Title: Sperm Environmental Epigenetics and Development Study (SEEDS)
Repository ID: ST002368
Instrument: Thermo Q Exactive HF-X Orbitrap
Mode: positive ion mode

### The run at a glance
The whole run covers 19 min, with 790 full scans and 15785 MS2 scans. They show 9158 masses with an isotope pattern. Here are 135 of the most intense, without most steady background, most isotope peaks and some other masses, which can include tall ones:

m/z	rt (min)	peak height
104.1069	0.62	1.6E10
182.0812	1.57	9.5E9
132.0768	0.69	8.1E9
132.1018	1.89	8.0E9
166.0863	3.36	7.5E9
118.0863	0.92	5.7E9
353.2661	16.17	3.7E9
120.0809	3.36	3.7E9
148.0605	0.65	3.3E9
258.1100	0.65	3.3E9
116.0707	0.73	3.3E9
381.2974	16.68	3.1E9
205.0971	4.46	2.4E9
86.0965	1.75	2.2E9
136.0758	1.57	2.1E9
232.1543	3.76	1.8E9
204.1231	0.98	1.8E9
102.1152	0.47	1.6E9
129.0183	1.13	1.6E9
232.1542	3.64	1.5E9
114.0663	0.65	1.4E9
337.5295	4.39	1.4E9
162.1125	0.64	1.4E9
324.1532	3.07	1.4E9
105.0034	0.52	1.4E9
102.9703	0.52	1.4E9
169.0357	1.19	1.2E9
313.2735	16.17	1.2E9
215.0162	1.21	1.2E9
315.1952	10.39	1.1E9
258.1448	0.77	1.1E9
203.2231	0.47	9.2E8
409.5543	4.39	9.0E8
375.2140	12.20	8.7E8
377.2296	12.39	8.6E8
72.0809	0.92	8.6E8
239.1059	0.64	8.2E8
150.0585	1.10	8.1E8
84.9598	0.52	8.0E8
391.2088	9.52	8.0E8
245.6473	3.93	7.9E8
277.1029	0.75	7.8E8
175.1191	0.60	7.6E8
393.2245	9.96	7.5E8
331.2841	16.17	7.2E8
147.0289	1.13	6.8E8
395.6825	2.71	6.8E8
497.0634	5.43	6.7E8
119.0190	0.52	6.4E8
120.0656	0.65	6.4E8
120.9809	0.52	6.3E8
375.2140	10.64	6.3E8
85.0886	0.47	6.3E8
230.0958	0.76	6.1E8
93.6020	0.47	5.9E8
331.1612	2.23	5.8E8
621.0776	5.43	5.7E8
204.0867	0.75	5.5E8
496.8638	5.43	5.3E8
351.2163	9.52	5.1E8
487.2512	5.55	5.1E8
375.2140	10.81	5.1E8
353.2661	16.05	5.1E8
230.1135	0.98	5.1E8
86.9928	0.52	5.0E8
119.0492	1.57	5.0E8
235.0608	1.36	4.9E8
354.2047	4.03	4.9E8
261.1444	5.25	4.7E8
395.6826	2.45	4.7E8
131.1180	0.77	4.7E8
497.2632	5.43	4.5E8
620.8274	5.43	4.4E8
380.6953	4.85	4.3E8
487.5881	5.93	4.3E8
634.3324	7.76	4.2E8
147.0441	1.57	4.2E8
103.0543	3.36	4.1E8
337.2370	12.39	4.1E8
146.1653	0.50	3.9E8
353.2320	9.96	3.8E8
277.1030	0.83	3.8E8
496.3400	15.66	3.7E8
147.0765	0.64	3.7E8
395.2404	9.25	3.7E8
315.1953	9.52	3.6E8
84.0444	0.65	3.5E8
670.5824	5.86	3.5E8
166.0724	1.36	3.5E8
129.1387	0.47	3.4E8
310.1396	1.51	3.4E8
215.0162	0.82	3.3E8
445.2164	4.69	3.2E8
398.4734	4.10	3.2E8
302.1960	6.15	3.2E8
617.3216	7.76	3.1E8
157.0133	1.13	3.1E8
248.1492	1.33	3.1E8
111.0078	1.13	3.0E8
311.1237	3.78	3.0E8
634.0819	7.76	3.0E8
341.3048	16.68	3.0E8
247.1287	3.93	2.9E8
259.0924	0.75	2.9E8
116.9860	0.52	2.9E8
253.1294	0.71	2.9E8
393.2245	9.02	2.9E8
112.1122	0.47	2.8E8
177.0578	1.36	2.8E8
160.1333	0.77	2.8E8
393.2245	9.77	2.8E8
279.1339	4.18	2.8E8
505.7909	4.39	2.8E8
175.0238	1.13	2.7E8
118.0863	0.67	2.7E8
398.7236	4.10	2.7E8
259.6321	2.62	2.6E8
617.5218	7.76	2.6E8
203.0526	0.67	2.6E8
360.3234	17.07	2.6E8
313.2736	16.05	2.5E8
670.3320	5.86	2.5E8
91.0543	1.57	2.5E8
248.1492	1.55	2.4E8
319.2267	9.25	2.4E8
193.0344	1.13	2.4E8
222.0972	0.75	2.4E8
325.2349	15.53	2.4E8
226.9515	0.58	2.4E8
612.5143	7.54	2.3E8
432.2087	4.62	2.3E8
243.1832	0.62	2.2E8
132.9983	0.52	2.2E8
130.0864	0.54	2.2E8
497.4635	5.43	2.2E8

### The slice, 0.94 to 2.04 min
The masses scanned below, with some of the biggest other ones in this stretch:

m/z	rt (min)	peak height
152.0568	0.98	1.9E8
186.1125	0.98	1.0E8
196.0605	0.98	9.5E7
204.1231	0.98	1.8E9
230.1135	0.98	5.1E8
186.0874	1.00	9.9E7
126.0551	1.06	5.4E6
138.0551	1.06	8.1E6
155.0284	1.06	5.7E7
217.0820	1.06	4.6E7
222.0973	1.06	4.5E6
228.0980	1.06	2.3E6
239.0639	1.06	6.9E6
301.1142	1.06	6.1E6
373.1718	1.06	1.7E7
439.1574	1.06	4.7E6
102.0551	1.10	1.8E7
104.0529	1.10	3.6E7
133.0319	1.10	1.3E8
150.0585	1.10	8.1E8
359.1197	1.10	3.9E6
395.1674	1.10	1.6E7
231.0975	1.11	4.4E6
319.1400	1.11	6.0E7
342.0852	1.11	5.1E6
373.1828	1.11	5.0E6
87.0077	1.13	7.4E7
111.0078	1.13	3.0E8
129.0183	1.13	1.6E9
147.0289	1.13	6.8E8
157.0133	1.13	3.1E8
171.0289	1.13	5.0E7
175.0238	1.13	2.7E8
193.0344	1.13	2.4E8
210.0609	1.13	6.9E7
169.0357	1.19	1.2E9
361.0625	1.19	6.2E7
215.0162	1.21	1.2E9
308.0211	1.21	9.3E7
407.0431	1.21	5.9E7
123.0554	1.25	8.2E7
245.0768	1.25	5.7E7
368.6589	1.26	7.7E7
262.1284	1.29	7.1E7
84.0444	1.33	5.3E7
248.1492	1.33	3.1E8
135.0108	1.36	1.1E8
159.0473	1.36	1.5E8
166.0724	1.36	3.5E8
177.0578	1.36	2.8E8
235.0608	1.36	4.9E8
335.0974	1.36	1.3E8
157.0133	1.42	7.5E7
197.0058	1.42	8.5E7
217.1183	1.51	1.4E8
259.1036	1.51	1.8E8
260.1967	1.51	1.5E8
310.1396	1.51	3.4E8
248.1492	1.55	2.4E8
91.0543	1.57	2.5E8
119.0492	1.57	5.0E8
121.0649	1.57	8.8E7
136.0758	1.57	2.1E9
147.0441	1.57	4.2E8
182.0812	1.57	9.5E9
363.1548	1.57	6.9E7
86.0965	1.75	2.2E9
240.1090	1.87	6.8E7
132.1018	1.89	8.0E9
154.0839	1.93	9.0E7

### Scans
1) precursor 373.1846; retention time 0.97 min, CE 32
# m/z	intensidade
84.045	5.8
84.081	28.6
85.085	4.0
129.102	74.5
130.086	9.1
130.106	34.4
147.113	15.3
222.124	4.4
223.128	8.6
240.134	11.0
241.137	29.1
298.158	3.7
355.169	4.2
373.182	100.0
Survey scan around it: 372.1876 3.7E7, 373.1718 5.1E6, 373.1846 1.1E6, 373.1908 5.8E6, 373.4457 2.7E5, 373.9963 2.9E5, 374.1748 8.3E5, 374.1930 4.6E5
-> Likely formula C14H24N6O6 ([M+H]+, ion C14H25N6O6+). A better scan would help confirm this. The spectrum may be mixed.
Assigned peaks:
- 84.045 C4H6NO+
- 84.081 C5H10N+
- 129.102 C6H13N2O+
- 130.086 C6H12NO2+
- 147.113 C6H15N2O2+
- 222.124 C11H16N3O2+
- 240.134 C11H18N3O3+
- 373.182 C14H25N6O6+ precursor

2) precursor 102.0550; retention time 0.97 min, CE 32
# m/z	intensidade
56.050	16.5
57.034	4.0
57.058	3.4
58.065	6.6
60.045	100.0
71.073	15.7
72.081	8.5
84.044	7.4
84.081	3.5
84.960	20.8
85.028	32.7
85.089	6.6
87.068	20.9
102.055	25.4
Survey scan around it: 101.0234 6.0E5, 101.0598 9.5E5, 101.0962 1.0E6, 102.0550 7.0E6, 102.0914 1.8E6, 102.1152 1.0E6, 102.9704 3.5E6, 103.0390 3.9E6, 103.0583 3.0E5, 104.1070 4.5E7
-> The ion is C4H8NO2+.
Assigned peaks:
- 56.050 C3H6N+ (CH2O2 lost)
- 58.065 C3H8N+ (CO2 lost)
- 60.045 C2H6NO+ (C2H2O lost)
- 84.044 C4H6NO+ (H2O lost)
- 85.028 C4H5O2+ (NH3 lost)
- 102.055 C4H8NO2+ precursor

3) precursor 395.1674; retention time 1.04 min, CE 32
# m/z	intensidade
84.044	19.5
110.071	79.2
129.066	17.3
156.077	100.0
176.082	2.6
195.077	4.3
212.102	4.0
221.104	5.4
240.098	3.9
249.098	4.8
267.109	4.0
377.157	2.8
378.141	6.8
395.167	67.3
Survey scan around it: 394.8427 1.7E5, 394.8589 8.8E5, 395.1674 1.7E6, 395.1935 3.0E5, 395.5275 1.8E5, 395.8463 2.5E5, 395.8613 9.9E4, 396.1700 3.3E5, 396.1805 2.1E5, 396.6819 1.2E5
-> Likely formula C16H22N6O6 ([M+H]+, ion C16H23N6O6+).
Assigned peaks:
- 84.044 C4H6NO+
- 110.071 C5H8N3+
- 129.066 C5H9N2O2+
- 156.077 C6H10N3O2+
- 195.077 C9H11N2O3+
- 212.102 C9H14N3O3+
- 221.104 C10H13N4O2+
- 249.098 C11H13N4O3+
- 378.141 C16H20N5O6+ (NH3 lost)
- 395.167 C16H23N6O6+ precursor
Chance of each structure for C16H22N6O6 [M+H]+:
- NC(=O)CCC(NC(=O)C1CCC(=O)N1)C(=O)NC(Cc1cnc[nH]1)C(=O)O (in silico), p=15%
- other, p=85%

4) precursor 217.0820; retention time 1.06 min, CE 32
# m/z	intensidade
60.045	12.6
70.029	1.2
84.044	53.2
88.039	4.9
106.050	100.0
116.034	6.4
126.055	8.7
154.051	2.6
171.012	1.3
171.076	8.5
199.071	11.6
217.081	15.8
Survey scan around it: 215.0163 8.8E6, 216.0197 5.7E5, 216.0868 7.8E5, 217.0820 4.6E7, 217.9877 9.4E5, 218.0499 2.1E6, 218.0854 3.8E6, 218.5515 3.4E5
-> The ion is C8H13N2O5+.
Assigned peaks:
- 60.045 C2H6NO+
- 84.044 C4H6NO+
- 88.039 C3H6NO2+
- 106.050 C3H8NO3+
- 116.034 C4H6NO3+
- 126.055 C6H8NO2+ (C2H5NO3 lost)
- 171.076 C7H11N2O3+ (CH2O2 lost)
- 199.071 C8H11N2O4+ (H2O lost)
- 217.081 C8H13N2O5+ precursor

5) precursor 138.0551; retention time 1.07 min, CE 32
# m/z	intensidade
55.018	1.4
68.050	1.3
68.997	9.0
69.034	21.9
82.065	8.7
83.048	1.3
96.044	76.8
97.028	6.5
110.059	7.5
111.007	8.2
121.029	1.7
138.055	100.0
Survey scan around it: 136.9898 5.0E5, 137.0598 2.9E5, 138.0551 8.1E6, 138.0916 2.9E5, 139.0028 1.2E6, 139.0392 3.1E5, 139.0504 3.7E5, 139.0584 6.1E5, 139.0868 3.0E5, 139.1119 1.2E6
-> The ion is C7H8NO2+. Possibly formed in the source.
Assigned peaks:
- 68.997 C3HO2+ (C4H7N lost)
- 69.034 C4H5O+ (C3H3NO lost)
- 82.065 C5H8N+ (C2O2 lost)
- 96.044 C5H6NO+ (C2H2O lost)
- 97.028 C5H5O2+ (C2H3N lost)
- 110.059 C6H8NO+ (CO lost)
- 138.055 C7H8NO2+ precursor

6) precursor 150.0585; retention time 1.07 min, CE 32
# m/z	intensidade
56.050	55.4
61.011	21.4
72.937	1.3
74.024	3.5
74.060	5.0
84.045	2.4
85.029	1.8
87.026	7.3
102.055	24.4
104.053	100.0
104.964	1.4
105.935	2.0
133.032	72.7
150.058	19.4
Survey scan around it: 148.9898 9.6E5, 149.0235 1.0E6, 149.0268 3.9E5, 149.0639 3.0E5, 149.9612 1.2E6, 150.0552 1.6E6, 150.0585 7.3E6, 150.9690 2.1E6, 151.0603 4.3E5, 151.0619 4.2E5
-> [M+H]+ of Methionine (C5H11NO2S); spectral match. CSCCC(N)C(=O)O.
Assigned peaks:
- 56.050 C3H6N+ (C2H6O2S lost)
- 61.011 C2H5S+ (C3H7NO2 lost)
- 74.024 C2H4NO2+ (C3H8S lost)
- 74.060 C3H8NO+ (C2H4OS lost)
- 84.045 C4H6NO+
- 85.029 C4H5O2+
- 87.026 C4H7S+ (CH5NO2 lost)
- 102.055 C4H8NO2+ (CH4S lost)
- 104.053 C4H10NS+ (CH2O2 lost)
- 133.032 C5H9O2S+ (NH3 lost)
- 150.058 C5H12NO2S+ precursor

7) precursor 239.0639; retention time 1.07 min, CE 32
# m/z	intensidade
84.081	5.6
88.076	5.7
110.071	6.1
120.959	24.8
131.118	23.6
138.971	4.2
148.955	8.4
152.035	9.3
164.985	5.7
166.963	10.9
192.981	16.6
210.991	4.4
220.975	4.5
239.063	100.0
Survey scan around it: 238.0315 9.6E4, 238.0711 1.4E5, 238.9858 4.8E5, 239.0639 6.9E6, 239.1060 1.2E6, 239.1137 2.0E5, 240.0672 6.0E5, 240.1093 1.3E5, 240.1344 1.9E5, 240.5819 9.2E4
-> The ion is C8H12N2NaO5+. Another ion of the same compound would help confirm this.

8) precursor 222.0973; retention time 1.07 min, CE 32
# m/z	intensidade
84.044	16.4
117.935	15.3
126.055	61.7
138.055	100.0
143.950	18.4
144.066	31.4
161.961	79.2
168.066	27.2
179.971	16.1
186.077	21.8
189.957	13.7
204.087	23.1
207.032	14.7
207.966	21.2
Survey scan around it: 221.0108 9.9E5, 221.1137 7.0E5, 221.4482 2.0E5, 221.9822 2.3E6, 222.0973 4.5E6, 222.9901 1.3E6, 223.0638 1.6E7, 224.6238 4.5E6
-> Likely formula C8H15NO6 ([M+H]+, ion C8H16NO6+).
Assigned peaks:
- 84.044 C4H6NO+
- 126.055 C6H8NO2+
- 138.055 C7H8NO2+
- 144.066 C6H10NO3+ (C2H6O3 lost)
- 168.066 C8H10NO3+ (3 H2O lost)
- 186.077 C8H12NO4+ (2 H2O lost)
- 204.087 C8H14NO5+ (H2O lost)
Chance of each structure for C8H15NO6 [M+H]+:
- N-acetylglucosamine, CC(=O)NC1C(O)OC(CO)C(O)C1O, p=10%
- N-Acetyl-D-Mannosamine, CC(=O)NC(C=O)C(O)C(O)C(O)CO, p=9%
- other, p=81%

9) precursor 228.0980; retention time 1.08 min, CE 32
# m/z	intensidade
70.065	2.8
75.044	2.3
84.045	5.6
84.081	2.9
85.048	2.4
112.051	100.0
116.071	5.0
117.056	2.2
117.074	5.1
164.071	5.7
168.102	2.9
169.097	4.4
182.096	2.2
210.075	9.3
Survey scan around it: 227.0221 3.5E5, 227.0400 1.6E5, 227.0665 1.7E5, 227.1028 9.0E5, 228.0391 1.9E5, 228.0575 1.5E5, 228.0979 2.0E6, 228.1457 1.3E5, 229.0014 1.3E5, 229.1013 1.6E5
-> The ion is C9H14N3O4+.
Assigned peaks:
- 84.045 C4H6NO+
- 112.051 C4H6N3O+
- 116.071 C5H10NO2+
- 169.097 C8H13N2O2+ (CHNO2 lost)

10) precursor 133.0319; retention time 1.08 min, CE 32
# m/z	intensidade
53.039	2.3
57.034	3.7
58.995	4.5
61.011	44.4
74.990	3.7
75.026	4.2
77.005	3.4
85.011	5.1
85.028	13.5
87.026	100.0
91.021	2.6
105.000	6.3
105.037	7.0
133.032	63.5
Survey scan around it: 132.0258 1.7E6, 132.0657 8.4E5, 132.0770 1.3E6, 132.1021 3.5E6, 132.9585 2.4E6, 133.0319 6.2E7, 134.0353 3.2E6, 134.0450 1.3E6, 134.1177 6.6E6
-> Appears at about the same time as scan 6, and the two masses fit one molecule, C5H11NO2S, as [M+H]+ there and [M+H-NH3]+ here. That would make the ion C5H9O2S+.
Assigned peaks:
- 58.995 C2H3S+ (C3H6O2 lost)
- 61.011 C2H5S+ (C3H4O2 lost)
- 75.026 C3H7S+ (C2H2O2 lost)
- 85.011 C4H5S+ (CH4O2 lost)
- 85.028 C4H5O2+ (CH4S lost)
- 87.026 C4H7S+ (CH2O2 lost)
- 105.000 C3H5O2S+ (C2H4 lost)
- 105.037 C4H9OS+ (CO lost)
- 133.032 C5H9O2S+ precursor

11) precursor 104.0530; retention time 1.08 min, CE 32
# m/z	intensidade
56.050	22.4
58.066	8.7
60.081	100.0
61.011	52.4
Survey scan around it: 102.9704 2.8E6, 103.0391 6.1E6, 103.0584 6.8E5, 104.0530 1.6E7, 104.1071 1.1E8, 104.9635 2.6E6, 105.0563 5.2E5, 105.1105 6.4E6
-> The ion is C4H10NS+. Possibly formed in the source.
Assigned peaks:
- 56.050 C3H6N+ (CH4S lost)
- 58.066 C3H8N+ (CH2S lost)
- 60.081 C3H10N+ (CS lost)
- 61.011 C2H5S+ (C2H5N lost)

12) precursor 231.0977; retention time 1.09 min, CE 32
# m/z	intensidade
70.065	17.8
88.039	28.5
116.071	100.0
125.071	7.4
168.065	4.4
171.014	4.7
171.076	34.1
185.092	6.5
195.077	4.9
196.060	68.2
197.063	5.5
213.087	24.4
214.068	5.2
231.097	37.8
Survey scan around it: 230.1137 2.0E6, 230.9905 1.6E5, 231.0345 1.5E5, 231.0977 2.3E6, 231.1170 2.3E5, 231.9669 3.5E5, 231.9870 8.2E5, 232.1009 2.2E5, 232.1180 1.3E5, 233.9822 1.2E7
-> The ion is C9H15N2O5+.
Assigned peaks:
- 70.065 C4H8N+
- 88.039 C3H6NO2+
- 116.071 C5H10NO2+
- 125.071 C6H9N2O+
- 168.065 C8H10NO3+ (CH5NO2 lost)
- 171.076 C7H11N2O3+ (C2H4O2 lost)
- 185.092 C8H13N2O3+ (CH2O2 lost)
- 195.077 C9H11N2O3+ (2 H2O lost)
- 196.060 C9H10NO4+ (H2O + NH3 lost)
- 213.087 C9H13N2O4+ (H2O lost)
- 231.097 C9H15N2O5+ precursor

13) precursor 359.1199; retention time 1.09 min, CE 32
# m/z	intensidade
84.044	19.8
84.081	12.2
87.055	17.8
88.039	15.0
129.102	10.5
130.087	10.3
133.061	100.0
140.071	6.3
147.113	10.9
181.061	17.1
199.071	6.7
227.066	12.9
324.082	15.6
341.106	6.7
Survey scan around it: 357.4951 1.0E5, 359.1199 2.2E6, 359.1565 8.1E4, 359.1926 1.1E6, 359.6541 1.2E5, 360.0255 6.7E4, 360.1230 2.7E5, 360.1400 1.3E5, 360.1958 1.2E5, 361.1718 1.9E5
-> Likely formula C13H18N4O8 ([M+H]+, ion C13H19N4O8+).
Assigned peaks:
- 84.044 C4H6NO+
- 84.081 C5H10N+
- 87.055 C3H7N2O+
- 88.039 C3H6NO2+
- 129.102 C6H13N2O+
- 130.087 C6H12NO2+
- 133.061 C4H9N2O3+
- 140.071 C7H10NO2+
- 147.113 C6H15N2O2+
- 181.061 C8H9N2O3+
- 199.071 C8H11N2O4+
- 227.066 C9H11N2O5+
- 324.082 C13H14N3O7+ (H2O + NH3 lost)
Chance of each structure for C13H18N4O8 [M+H]+:
- NC(=O)CC(NC(=O)C(CC(=O)O)NC(=O)C1CCC(=O)N1)C(=O)O (in silico), p=19%
- other, p=81%

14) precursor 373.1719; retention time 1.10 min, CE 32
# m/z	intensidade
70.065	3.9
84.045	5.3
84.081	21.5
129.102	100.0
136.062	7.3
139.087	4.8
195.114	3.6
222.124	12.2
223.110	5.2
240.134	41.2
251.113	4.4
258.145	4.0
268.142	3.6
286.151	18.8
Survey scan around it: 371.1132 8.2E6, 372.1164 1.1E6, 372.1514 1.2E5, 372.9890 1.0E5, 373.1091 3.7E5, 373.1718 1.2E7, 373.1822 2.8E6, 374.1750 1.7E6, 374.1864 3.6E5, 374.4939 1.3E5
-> Tentative formulas, best first: C15H25N4O7+ 0.67. Top candidate: [M+H]+ of C15H24N4O7. Under C15H25N4O7+: fragment formulas: 240.134 C11H18N3O3+, 222.124 C11H16N3O2+, 139.087 C7H11N2O+, 129.102 C6H13N2O+, 84.081 C5H10N+, 84.045 C4H6NO+.

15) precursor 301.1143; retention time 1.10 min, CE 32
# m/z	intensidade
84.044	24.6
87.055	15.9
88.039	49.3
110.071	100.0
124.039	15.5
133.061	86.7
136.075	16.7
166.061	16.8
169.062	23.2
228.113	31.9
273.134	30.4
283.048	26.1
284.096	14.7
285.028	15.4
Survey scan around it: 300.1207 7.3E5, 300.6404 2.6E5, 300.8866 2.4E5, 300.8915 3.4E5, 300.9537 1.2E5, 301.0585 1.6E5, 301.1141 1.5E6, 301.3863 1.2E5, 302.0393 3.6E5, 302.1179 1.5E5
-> The ion is C11H17N4O6+.
Assigned peaks:
- 84.044 C4H6NO+
- 87.055 C3H7N2O+
- 88.039 C3H6NO2+
- 110.071 C5H8N3+
- 124.039 C6H6NO2+
- 133.061 C4H9N2O3+
- 136.075 C8H10NO+
- 166.061 C7H8N3O2+
- 169.062 C7H9N2O3+

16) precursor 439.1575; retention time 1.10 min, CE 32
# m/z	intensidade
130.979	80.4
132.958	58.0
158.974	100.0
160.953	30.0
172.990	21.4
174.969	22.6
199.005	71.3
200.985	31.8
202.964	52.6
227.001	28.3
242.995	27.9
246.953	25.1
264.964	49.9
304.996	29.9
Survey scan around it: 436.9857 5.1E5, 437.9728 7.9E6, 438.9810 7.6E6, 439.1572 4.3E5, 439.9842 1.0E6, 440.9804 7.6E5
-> Tentative composition C17H23N6O8+. A better scan would help confirm this. Some main peaks are unassigned, so the spectrum may be mixed. The spectrum may be mixed.

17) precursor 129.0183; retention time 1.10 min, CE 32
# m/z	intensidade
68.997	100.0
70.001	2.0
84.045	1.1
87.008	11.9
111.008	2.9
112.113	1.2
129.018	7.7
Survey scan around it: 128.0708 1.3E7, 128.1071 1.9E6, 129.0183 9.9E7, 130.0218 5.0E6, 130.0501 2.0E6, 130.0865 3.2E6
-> The ion is C5H5O4+. Possibly formed in the source.
Assigned peaks:
- 68.997 C3HO2+ (C2H4O2 lost)
- 87.008 C3H3O3+ (C2H2O lost)
- 129.018 C5H5O4+ precursor

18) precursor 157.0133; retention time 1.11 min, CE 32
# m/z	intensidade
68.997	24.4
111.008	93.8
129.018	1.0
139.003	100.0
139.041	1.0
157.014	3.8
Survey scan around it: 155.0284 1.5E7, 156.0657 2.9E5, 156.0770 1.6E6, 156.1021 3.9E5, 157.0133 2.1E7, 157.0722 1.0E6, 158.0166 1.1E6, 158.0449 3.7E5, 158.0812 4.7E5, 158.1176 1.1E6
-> The ion is C6H5O5+. Possibly formed in the source.
Assigned peaks:
- 68.997 C3HO2+ (C3H4O3 lost)
- 111.008 C5H3O3+ (CH2O2 lost)
- 157.014 C6H5O5+ precursor

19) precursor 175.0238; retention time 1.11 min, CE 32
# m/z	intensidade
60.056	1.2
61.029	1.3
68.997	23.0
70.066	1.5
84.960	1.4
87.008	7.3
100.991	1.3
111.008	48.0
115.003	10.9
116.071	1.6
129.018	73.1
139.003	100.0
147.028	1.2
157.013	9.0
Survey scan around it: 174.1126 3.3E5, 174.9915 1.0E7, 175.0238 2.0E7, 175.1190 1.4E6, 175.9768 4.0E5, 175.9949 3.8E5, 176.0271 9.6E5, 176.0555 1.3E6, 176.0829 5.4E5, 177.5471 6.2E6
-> The ion is C6H7O6+. Possibly formed in the source.
Assigned peaks:
- 68.997 C3HO2+
- 87.008 C3H3O3+ (C3H4O3 lost)
- 111.008 C5H3O3+ (CH2O2 + H2O lost)
- 115.003 C4H3O4+ (C2H4O2 lost)
- 129.018 C5H5O4+ (CH2O2 lost)
- 157.013 C6H5O5+ (H2O lost)

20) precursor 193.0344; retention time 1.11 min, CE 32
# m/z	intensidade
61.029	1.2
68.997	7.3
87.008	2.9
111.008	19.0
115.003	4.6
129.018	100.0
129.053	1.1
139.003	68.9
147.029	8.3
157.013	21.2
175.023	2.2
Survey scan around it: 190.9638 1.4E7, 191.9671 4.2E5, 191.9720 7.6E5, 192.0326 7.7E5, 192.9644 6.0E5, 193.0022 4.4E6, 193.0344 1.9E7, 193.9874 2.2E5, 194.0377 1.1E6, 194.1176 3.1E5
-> Neutral formula C6H8O7 ([M+H]+); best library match Citric acid, SMILES O=C(O)C(O)(CC(=O)O)CC(=O)O. No standard was run, so an isomer is possible.
Assigned peaks:
- 68.997 C3HO2+
- 87.008 C3H3O3+
- 111.008 C5H3O3+
- 115.003 C4H3O4+ (C2H6O3 lost)
- 129.018 C5H5O4+ (CH2O2 + H2O lost)
- 147.029 C5H7O5+ (CH2O2 lost)
- 157.013 C6H5O5+ (2 H2O lost)

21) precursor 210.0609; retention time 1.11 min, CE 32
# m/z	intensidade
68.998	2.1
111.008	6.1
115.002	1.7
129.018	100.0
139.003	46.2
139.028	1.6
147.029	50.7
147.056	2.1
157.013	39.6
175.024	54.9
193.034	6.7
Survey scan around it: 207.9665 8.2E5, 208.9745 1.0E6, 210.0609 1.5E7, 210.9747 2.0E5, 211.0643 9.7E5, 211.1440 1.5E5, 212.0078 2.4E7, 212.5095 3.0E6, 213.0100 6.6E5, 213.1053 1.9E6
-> Comes out with scan 20, and the two masses fit one molecule, C6H8O7, as [M+H]+ there and [M+NH4]+ here. Level 2: Citric acid | C6H8O7 | [M+NH4]+ | O=C(O)CC(O)(CC(=O)O)C(=O)O.
Assigned peaks:
- 68.998 C3HO2+
- 111.008 C5H3O3+
- 115.002 C4H3O4+
- 129.018 C5H5O4+
- 147.029 C5H7O5+ (CH5NO2 lost)
- 157.013 C6H5O5+ (2 H2O + NH3 lost)
- 175.024 C6H7O6+ (H2O + NH3 lost)
- 193.034 C6H9O7+ (NH3 lost)

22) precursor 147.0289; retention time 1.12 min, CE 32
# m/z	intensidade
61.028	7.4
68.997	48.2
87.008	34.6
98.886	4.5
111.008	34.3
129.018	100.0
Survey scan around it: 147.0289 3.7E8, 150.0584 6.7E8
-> The ion is C5H7O5+. Possibly formed in the source.
Assigned peaks:
- 61.028 C2H5O2+ (C3H2O3 lost)
- 68.997 C3HO2+ (C2H6O3 lost)
- 87.008 C3H3O3+ (C2H4O2 lost)
- 111.008 C5H3O3+ (2 H2O lost)
- 129.018 C5H5O4+ (H2O lost)

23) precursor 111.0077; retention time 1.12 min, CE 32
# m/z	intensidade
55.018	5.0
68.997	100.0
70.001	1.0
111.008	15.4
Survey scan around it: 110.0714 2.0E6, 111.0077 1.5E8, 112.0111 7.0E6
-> Comes out with scan 20, whose fragments include this mass, so it may be a piece formed before the scan. From this scan alone: The ion is C5H3O3+. Possibly formed in the source.
Assigned peaks:
- 55.018 C3H3O+ (C2O2 lost)
- 68.997 C3HO2+ (C2H2O lost)
- 111.008 C5H3O3+ precursor

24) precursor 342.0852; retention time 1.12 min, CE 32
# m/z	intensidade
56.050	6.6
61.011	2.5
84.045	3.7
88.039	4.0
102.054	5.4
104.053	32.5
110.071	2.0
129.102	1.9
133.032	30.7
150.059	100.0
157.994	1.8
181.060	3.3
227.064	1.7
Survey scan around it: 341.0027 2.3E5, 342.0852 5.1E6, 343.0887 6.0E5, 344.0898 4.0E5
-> Likely formula C11H19NO9S ([M+H]+, ion C11H20NO9S+).
Assigned peaks:
- 56.050 C3H6N+
- 88.039 C3H6NO2+
- 102.054 C4H8NO2+
- 104.053 C4H10NS+
- 133.032 C5H9O2S+
- 150.059 C5H12NO2S+

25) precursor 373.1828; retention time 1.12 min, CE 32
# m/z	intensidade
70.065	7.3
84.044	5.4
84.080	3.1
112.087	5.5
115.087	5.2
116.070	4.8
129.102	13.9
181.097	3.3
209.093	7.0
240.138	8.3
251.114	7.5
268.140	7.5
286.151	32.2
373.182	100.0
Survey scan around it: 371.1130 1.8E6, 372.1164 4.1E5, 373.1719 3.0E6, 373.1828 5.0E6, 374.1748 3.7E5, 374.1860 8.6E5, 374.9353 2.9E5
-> Likely formula C14H24N6O6 ([M+H]+, ion C14H25N6O6+).
Assigned peaks:
- 70.065 C4H8N+
- 84.044 C4H6NO+
- 84.080 C5H10N+
- 112.087 C5H10N3+
- 115.087 C5H11N2O+
- 116.070 C5H10NO2+
- 129.102 C6H13N2O+
- 181.097 C9H13N2O2+
- 209.093 C10H13N2O3+
- 251.114 C11H15N4O3+
- 268.140 C11H18N5O3+
- 286.151 C11H20N5O4+ (C3H5NO2 lost)
- 373.182 C14H25N6O6+ precursor

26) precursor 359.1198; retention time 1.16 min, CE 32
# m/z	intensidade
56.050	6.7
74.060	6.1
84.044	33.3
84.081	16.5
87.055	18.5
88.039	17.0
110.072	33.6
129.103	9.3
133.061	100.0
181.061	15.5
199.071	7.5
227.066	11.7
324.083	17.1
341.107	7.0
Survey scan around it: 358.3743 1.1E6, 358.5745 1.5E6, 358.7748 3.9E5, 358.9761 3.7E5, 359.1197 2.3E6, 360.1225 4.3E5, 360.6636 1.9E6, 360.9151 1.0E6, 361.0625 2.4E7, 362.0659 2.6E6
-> Likely formula C13H18N4O8 ([M+H]+, ion C13H19N4O8+).
Assigned peaks:
- 56.050 C3H6N+
- 74.060 C3H8NO+
- 84.044 C4H6NO+
- 84.081 C5H10N+
- 87.055 C3H7N2O+
- 88.039 C3H6NO2+
- 110.072 C5H8N3+
- 129.103 C6H13N2O+
- 133.061 C4H9N2O3+
- 181.061 C8H9N2O3+
- 199.071 C8H11N2O4+
- 227.066 C9H11N2O5+
- 324.083 C13H14N3O7+ (H2O + NH3 lost)
Chance of each structure for C13H18N4O8 [M+H]+:
- NC(=O)CC(NC(=O)C(CC(=O)O)NC(=O)C1CCC(=O)N1)C(=O)O (in silico), p=19%
- other, p=81%

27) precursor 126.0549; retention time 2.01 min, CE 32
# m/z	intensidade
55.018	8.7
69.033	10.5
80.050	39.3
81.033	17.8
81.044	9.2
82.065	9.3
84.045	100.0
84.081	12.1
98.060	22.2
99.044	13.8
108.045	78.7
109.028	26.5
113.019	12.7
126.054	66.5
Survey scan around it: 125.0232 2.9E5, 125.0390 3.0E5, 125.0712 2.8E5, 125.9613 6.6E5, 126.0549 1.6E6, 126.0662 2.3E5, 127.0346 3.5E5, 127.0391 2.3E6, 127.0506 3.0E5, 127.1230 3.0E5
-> The ion is C6H8NO2+. Possibly formed in the source.
Assigned peaks:
- 55.018 C3H3O+ (C3H5NO lost)
- 69.033 C4H5O+ (C2H3NO lost)
- 80.050 C5H6N+ (CH2O2 lost)
- 81.033 C5H5O+ (CH3NO lost)
- 82.065 C5H8N+ (CO2 lost)
- 84.045 C4H6NO+ (C2H2O lost)
- 98.060 C5H8NO+ (CO lost)
- 99.044 C5H7O2+ (HCN lost)
- 108.045 C6H6NO+ (H2O lost)
- 109.028 C6H5O2+ (NH3 lost)
- 126.054 C6H8NO2+ precursor

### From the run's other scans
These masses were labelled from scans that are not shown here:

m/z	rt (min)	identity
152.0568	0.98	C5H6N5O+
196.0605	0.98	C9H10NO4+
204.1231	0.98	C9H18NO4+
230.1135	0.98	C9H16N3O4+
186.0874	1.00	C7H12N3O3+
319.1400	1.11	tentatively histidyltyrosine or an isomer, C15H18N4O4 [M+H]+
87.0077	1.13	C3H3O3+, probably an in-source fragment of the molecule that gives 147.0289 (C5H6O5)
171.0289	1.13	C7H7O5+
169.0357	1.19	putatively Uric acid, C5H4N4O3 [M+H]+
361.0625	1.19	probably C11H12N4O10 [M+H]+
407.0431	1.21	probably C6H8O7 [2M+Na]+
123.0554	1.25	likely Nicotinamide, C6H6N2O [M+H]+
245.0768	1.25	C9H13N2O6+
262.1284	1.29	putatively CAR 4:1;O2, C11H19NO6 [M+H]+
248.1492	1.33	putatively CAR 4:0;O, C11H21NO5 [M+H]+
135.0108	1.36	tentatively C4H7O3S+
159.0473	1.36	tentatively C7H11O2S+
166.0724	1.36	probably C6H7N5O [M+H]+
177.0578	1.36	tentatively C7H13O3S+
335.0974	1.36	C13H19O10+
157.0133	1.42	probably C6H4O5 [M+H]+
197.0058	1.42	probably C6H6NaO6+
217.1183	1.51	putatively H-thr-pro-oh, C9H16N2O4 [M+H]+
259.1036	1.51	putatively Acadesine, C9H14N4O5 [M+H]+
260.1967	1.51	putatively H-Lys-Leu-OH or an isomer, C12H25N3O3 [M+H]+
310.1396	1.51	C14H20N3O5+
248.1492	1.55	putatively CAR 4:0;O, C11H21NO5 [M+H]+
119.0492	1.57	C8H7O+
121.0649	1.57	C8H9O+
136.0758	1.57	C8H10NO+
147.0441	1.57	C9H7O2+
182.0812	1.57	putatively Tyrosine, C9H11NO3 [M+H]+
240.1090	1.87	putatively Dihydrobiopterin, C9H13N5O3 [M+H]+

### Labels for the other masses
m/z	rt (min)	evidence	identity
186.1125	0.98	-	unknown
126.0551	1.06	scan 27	C6H8NO2+
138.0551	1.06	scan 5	C7H8NO2+
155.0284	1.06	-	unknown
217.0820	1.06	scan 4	C8H13N2O5+
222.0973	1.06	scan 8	probably C8H15NO6 [M+H]+
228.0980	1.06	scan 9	C9H14N3O4+
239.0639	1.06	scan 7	probably C8H12N2NaO5+
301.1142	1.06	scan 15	C11H17N4O6+
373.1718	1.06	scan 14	unknown
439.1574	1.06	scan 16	tentatively C17H23N6O8+ (the spectrum may be mixed)
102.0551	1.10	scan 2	C4H8NO2+
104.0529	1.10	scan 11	C4H10NS+
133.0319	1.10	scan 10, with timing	probably [M+H-NH3]+ of the molecule that gives 150.0585 (putatively Methionine)
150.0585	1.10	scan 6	putatively Methionine, C5H11NO2S [M+H]+
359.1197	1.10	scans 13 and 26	probably C13H18N4O8 [M+H]+
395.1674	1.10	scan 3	probably C16H22N6O6 [M+H]+
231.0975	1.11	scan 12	C9H15N2O5+
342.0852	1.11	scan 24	probably C11H19NO9S [M+H]+
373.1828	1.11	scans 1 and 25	probably C14H24N6O6 [M+H]+ (the spectrum may be mixed)
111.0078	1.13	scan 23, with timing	C5H3O3+, probably an in-source fragment of the molecule that gives 193.0344 (putatively Citric acid)
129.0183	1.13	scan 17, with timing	probably [M+H-H2O]+ of the molecule that gives 147.0289 (C5H6O5)
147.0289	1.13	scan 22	C5H7O5+, which with 129.0183 and 87.0077 fits [M+H]+ of C5H6O5
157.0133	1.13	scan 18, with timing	probably [M+H-2H2O]+ of the molecule that gives 193.0344 (putatively Citric acid)
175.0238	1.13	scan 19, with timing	probably [M+H-H2O]+ of the molecule that gives 193.0344 (putatively Citric acid)
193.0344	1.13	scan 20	putatively Citric acid, C6H8O7 [M+H]+
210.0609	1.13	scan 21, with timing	probably [M+NH4]+ of the molecule that gives 193.0344 (putatively Citric acid)
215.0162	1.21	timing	probably [M+Na]+ of the molecule that gives 407.0431 (C6H8O7)
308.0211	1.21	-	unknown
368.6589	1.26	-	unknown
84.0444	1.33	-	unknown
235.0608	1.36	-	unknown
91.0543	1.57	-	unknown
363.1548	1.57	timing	probably [2M+H]+ of the molecule that gives 182.0812 (putatively Tyrosine)
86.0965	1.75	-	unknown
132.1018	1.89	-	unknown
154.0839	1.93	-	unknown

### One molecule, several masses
- At 1.10 min, 2 masses probably come from one molecule, putatively Methionine (C5H11NO2S): 150.0585 [M+H]+ and 133.0319 [M+H-NH3]+.
- At 1.13 min, 5 masses probably come from one molecule, putatively Citric acid (C6H8O7): 193.0344 [M+H]+, 210.0609 [M+NH4]+, 175.0238 [M+H-H2O]+, 157.0133 [M+H-2H2O]+ and 111.0078 fragment.
- At 1.13 min, 3 masses probably come from one molecule, C5H6O5: 147.0289 [M+H]+, 129.0183 [M+H-H2O]+ and 87.0077 fragment.
- At 1.21 min, 2 masses probably come from one molecule, C6H8O7: 407.0431 [2M+Na]+ and 215.0162 [M+Na]+.
- At 1.57 min, 2 masses probably come from one molecule, putatively Tyrosine (C9H11NO3): 182.0812 [M+H]+ and 363.1548 [2M+H]+.